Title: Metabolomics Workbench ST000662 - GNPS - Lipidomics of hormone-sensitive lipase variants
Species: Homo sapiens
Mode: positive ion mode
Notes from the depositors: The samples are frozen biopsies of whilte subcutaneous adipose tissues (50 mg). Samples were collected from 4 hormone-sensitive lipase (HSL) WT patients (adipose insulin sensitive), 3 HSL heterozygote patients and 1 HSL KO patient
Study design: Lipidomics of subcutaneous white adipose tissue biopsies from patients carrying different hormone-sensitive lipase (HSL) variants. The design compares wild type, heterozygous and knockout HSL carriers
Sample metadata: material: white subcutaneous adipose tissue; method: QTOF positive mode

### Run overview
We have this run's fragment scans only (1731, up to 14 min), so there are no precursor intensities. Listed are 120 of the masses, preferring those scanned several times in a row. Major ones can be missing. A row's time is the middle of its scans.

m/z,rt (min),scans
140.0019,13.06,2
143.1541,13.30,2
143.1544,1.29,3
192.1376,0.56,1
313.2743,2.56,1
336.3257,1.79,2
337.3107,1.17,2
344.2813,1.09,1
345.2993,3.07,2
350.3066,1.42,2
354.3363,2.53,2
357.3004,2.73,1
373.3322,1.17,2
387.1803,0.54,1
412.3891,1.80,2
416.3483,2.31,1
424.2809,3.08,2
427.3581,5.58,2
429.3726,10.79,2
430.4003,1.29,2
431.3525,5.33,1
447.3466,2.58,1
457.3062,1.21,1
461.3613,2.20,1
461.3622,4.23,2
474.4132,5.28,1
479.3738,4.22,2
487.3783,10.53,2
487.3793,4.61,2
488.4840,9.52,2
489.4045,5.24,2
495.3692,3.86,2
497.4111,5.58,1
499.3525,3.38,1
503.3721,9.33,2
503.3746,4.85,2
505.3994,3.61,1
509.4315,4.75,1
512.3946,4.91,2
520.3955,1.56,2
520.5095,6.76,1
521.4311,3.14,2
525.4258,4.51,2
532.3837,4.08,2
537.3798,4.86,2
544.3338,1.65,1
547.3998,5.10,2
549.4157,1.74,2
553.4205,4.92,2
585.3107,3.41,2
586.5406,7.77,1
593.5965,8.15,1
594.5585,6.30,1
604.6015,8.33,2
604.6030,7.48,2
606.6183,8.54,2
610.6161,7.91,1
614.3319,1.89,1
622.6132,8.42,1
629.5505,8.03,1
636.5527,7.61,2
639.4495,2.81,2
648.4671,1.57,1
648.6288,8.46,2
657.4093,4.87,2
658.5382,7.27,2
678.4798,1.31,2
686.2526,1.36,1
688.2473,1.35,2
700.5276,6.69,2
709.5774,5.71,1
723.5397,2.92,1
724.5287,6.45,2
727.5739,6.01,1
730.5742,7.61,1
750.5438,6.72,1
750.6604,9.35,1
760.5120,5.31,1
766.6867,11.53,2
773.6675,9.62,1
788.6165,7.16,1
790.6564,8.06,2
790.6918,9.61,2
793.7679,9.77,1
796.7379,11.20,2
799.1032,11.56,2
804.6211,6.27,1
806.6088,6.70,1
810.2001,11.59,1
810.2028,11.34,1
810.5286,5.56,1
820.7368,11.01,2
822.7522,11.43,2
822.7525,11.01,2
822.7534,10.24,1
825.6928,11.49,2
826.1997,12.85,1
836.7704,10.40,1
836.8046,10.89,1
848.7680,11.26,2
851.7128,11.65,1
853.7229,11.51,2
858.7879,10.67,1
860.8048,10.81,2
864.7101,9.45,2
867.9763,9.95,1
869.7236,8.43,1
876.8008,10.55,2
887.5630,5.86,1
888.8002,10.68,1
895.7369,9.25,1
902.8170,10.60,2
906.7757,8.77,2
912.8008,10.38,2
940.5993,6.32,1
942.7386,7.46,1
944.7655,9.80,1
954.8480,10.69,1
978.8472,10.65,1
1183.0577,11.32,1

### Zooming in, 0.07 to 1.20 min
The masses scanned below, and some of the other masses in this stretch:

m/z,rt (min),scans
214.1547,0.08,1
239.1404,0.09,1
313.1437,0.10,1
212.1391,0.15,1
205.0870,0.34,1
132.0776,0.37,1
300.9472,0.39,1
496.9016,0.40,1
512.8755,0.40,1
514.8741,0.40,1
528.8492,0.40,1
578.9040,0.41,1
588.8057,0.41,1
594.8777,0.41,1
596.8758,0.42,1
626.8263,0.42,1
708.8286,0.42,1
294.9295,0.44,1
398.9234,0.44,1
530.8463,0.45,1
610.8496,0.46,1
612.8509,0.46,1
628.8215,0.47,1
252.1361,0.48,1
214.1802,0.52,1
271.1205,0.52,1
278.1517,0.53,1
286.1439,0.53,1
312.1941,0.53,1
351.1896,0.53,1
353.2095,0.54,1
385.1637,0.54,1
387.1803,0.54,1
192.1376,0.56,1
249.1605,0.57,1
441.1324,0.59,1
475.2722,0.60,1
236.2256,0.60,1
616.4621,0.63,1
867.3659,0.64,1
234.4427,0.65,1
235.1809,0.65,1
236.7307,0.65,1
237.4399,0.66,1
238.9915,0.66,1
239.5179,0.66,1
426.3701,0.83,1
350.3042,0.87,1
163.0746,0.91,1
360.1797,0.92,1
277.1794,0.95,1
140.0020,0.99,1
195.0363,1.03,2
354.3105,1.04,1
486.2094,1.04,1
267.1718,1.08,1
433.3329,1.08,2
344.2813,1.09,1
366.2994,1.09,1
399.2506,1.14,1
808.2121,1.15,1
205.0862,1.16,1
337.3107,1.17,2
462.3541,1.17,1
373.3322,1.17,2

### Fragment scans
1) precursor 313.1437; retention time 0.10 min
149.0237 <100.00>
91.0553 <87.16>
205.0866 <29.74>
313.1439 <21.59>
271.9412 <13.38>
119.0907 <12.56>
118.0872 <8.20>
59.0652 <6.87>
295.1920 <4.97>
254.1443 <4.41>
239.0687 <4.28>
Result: Tentative composition C19H21O4+. This spectrum alone may not be enough to confirm it.
Peak formulas, by exact mass: 313.1439 C19H21O4+ (precursor); 205.0866 C12H13O3+; 149.0237 C8H5O3+; 91.0553 C7H7+
Ranked candidates for C19H20O4 [M+H]+: Benzyl butyl phthalate, CCCCOC(=O)c1ccccc1C(=O)OCc1ccccc1 (0.48); not listed (0.52)

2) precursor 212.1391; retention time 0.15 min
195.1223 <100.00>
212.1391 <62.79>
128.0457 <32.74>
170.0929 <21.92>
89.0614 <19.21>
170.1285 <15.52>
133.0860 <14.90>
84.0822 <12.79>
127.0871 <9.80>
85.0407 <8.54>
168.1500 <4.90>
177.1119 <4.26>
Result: Neutral losses: C2H2O to 170.1285, C3H6 to 170.0929. Small ions: 170.1285 C8H16N3O+, 127.0871 C6H11N2O+. Formula: undetermined. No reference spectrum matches.

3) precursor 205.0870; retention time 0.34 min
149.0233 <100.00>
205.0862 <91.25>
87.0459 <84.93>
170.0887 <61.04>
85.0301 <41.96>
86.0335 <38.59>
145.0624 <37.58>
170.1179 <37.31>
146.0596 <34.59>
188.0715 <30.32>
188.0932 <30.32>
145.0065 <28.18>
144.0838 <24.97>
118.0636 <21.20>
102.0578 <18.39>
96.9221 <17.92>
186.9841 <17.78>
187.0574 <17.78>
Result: Formula: undetermined. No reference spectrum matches.

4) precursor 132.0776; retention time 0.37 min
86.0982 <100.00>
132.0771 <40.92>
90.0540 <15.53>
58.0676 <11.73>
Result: Ion C4H10N3O2+, likely [M+H]+ of C4H9N3O2; structure open.

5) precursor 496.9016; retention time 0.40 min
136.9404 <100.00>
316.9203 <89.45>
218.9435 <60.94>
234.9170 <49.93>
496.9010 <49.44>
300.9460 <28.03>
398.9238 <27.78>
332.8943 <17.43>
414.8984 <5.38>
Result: Likely inorganic or metal-containing ion.

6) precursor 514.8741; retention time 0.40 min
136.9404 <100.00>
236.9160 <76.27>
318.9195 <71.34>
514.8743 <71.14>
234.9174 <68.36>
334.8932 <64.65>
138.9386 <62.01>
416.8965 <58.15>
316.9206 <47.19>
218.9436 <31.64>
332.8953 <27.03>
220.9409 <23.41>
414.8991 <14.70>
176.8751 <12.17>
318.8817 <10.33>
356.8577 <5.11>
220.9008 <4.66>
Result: Likely inorganic or metal-containing ion.

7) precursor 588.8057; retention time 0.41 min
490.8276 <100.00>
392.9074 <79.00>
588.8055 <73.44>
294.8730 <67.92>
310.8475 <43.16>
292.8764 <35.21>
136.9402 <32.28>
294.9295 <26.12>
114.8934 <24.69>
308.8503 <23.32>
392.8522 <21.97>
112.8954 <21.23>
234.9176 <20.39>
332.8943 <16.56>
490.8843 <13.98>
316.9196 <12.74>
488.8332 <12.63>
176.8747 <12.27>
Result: Likely inorganic or metal-containing ion.

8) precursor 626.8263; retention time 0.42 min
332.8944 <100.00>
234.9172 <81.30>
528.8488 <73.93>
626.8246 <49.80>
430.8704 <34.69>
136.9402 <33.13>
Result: Likely inorganic or metal-containing ion.

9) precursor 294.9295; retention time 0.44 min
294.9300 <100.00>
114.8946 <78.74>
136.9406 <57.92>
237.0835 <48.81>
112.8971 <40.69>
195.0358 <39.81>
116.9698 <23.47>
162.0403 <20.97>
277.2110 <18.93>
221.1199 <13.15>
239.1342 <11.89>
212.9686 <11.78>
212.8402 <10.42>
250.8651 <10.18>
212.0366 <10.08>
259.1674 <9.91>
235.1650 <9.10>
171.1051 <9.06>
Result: Formula: undetermined. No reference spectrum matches.

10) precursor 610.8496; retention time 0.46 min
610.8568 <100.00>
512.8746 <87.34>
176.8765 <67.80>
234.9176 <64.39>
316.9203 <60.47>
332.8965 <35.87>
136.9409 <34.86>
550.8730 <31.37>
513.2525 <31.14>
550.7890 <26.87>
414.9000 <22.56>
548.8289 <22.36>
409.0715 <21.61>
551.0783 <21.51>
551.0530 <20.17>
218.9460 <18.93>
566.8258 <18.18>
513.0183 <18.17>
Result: Likely inorganic or metal-containing ion.

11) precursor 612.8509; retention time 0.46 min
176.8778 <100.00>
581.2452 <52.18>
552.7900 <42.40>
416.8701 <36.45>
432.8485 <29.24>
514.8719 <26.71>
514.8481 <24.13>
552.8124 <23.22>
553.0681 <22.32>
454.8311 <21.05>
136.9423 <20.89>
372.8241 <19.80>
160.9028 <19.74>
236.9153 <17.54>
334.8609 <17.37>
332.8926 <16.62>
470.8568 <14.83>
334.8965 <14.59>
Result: Likely inorganic or metal-containing ion.

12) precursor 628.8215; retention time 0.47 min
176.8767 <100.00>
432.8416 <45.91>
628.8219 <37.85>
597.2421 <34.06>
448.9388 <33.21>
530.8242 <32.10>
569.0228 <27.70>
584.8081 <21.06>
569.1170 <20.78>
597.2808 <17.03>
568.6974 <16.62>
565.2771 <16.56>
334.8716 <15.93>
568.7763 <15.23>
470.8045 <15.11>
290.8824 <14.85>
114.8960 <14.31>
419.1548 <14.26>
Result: Likely inorganic or metal-containing ion.

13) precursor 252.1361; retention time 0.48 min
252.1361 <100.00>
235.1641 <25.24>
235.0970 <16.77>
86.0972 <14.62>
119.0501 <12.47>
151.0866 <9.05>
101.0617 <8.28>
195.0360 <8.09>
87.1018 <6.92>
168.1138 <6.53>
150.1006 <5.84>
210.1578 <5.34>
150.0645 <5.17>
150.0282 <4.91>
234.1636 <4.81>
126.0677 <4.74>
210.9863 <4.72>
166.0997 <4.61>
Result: Tentative composition C12H23KNO2+. Another ion of the same compound would help confirm this.

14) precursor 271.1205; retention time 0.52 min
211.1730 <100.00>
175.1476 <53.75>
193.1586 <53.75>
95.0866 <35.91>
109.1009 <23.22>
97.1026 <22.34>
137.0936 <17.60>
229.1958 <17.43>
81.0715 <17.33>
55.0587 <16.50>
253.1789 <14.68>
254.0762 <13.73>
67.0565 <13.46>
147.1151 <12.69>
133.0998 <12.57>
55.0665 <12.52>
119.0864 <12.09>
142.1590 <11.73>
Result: Small ions: 119.0864 C9H11+, 109.1009 C8H13+. Formula: undetermined. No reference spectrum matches.

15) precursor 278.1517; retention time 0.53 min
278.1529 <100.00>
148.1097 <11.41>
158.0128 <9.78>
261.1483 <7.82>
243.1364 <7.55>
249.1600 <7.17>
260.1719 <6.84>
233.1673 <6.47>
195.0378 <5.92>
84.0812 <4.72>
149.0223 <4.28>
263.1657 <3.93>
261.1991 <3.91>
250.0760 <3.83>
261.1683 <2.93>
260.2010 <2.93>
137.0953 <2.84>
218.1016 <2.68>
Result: Tentatively Atomoxetine, CNCCC(Oc1ccccc1C)c1ccccc1 (C17H21NO, [M+Na]+).

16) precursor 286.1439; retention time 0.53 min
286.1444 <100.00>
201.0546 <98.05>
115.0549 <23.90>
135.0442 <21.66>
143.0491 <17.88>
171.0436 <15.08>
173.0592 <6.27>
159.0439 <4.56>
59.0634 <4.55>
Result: C17H19NO3, seen as [M+H]+. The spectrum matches Piperine, O=C(C=CC=Cc1ccc2c(c1)OCO2)N1CCCCC1 (MSI level 2).
Peak formulas, by exact mass: 286.1444 C17H20NO3+ (precursor); 201.0546 C12H9O3+ (loss of C5H11N); 173.0592 C11H9O2+; 171.0436 C11H7O2+; 159.0439 C10H7O2+; 143.0491 C10H7O+; 135.0442 C8H7O2+; 115.0549 C9H7+

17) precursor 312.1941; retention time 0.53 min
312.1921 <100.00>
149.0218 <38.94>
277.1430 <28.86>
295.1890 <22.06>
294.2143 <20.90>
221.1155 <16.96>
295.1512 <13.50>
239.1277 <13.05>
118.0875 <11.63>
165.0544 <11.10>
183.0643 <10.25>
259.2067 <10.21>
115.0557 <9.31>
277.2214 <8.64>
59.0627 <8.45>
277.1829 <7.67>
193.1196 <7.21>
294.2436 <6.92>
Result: Formula: undetermined. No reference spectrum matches.

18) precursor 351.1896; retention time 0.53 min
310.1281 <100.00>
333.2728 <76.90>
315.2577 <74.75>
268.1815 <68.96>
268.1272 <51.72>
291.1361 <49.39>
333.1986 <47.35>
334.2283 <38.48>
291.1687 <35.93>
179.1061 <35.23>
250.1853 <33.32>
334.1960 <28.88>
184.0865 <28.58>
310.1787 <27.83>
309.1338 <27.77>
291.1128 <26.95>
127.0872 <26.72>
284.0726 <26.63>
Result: Neutral losses: C2H4O2 to 291.1687. Small ions: 127.0872 C6H11N2O+. Formula: undetermined. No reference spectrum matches.

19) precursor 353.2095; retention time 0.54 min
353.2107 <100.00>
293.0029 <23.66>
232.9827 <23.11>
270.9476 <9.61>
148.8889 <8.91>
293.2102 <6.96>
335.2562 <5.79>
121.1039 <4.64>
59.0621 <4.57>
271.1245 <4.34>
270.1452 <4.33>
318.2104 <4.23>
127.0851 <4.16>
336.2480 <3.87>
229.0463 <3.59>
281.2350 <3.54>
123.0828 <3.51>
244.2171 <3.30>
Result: Formula: undetermined. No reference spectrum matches.

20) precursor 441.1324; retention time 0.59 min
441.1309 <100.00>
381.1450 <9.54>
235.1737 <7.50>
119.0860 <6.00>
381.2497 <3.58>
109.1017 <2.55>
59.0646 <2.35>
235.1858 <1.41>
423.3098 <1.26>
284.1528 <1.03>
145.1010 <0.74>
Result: Small ions: 145.1010 C11H13+, 119.0860 C9H11+, 109.1017 C8H13+. Formula: undetermined. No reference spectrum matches.

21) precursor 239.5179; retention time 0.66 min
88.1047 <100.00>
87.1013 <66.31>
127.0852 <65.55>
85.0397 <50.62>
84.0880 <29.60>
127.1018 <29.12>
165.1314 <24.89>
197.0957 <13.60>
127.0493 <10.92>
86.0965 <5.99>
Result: Formula: undetermined. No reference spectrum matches.

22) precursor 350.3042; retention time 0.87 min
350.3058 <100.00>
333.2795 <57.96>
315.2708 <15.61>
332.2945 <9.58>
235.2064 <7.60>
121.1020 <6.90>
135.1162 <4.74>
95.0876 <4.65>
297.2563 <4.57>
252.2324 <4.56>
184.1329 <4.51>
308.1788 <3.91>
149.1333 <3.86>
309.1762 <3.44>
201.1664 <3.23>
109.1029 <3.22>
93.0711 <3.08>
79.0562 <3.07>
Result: Ion formula C22H40NO2+; adduct and structure open.
Peak formulas, by exact mass: 350.3058 C22H40NO2+ (precursor); 333.2795 C22H37O2+ (loss of NH3); 332.2945 C22H38NO+ (loss of H2O); 297.2563 C22H33+ (loss of 2 H2O + NH3); 252.2324 C16H30NO+ (loss of C6H10O); 235.2064 C16H27O+; 184.1329 C10H18NO2+; 149.1333 C11H17+; 135.1162 C10H15+; 121.1020 C9H13+
Ranked candidates for C22H36O2 [M+NH4]+: Ganaxolone, CC(=O)C1CCC2C3CCC4CC(C)(O)CCC4(C)C3CCC12C (0.22); not listed (0.78)

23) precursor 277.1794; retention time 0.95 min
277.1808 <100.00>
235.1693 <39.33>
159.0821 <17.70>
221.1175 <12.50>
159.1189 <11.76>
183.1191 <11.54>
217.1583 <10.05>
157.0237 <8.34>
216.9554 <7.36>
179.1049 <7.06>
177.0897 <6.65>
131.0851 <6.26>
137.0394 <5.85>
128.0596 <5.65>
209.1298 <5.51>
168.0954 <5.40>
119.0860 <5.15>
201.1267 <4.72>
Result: Ion formula C17H25O3+; adduct and structure open.

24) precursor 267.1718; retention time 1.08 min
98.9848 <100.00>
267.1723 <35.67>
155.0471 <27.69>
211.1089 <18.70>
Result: [M+H]+ of C12H27O4P: Tributyl phosphate, CCCCOP(=O)(OCCCC)OCCCC. Likely class: Organic phosphoric acids and derivatives.
Peak formulas, by exact mass: 267.1723 C12H28O4P+ (precursor); 211.1089 C8H20O4P+ (loss of C4H8); 155.0471 C4H12O4P+; 98.9848 H4O4P+
Ranked candidates for C12H27O4P [M+H]+: Tributyl phosphate, CCCCOP(=O)(OCCCC)OCCCC (0.92); not listed (0.08)

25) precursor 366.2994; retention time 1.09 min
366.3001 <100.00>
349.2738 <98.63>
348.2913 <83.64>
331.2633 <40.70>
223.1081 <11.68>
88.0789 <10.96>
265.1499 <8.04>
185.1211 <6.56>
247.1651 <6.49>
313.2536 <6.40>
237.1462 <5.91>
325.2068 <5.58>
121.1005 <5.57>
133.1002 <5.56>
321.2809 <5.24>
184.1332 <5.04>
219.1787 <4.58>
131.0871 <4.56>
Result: Ion formula C22H40NO3+; adduct and structure open.
Peak formulas, by exact mass: 366.3001 C22H40NO3+ (precursor); 349.2738 C22H37O3+ (loss of NH3); 348.2913 C22H38NO2+ (loss of H2O); 331.2633 C22H35O2+ (loss of H2O + NH3); 321.2809 C21H37O2+ (loss of CH3NO); 313.2536 C22H33O+ (loss of 2 H2O + NH3); 184.1332 C10H18NO2+; 121.1005 C9H13+

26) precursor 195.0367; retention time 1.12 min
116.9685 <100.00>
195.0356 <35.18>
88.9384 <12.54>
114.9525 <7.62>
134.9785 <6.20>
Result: Likely inorganic or metal-containing ion.

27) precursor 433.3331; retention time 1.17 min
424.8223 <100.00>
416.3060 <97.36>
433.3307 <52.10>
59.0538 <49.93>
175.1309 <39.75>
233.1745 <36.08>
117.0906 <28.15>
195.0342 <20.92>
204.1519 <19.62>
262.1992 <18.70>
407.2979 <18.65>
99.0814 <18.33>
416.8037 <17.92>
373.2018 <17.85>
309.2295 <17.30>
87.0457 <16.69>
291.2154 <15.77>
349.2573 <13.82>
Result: Neutral losses: NH3 to 416.3060. Small ions: 99.0814 C6H11O+. Formula: undetermined. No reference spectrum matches.

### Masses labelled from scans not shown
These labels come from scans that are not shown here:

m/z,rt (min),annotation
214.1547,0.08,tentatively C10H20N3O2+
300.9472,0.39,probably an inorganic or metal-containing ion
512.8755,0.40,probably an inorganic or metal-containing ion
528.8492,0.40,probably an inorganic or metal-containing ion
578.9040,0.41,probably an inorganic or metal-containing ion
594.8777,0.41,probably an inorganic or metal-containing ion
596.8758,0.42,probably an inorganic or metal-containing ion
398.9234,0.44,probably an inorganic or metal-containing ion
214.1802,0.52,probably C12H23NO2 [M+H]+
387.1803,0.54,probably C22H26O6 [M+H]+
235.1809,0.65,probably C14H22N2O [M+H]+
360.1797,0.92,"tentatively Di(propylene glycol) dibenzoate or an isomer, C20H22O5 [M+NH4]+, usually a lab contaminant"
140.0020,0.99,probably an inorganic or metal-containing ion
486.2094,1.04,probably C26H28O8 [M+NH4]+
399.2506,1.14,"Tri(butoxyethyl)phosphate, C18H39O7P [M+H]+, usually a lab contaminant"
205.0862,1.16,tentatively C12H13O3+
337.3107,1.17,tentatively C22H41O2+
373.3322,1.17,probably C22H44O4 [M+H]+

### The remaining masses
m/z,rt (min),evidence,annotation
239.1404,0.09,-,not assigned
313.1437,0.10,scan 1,tentatively C19H21O4+
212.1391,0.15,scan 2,not assigned
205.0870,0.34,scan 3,not assigned
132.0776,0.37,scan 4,probably C4H9N3O2 [M+H]+
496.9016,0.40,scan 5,probably an inorganic or metal-containing ion
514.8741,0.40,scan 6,probably an inorganic or metal-containing ion
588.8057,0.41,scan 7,probably an inorganic or metal-containing ion
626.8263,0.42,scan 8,probably an inorganic or metal-containing ion
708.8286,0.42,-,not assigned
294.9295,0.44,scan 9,not assigned
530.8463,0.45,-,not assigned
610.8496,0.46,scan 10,probably an inorganic or metal-containing ion
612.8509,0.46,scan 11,probably an inorganic or metal-containing ion
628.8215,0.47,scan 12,probably an inorganic or metal-containing ion
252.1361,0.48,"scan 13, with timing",probably [M+K]+ of the molecule that gives 214.1802 (C12H23NO2)
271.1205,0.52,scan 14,not assigned
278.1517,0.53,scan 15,"tentatively Atomoxetine, C17H21NO [M+Na]+"
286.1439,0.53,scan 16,"putatively Piperine, C17H19NO3 [M+H]+"
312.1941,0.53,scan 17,not assigned
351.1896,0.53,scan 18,not assigned
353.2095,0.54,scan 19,not assigned
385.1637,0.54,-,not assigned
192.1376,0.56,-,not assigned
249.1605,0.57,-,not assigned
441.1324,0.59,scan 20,not assigned
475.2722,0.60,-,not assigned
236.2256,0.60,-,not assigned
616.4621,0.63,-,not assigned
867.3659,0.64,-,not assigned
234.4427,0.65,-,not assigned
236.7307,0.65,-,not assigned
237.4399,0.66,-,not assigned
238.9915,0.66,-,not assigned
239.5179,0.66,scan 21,not assigned
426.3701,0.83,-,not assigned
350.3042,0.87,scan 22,C22H40NO2+
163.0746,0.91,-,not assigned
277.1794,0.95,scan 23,probably C17H25O3+
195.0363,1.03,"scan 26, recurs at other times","probably an inorganic or metal-containing ion (perhaps background, or a peak's tail)"
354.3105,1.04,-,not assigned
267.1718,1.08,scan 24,"Tributyl phosphate, C12H27O4P [M+H]+, usually a lab contaminant"
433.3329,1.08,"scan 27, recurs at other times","not assigned (perhaps background, or a peak's tail)"
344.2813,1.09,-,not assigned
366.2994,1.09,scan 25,C22H40NO3+
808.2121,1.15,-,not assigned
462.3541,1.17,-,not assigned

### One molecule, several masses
- At 0.52 min, 2 masses probably come from one molecule, C12H23NO2: 214.1802 [M+H]+ and 252.1361 [M+K]+.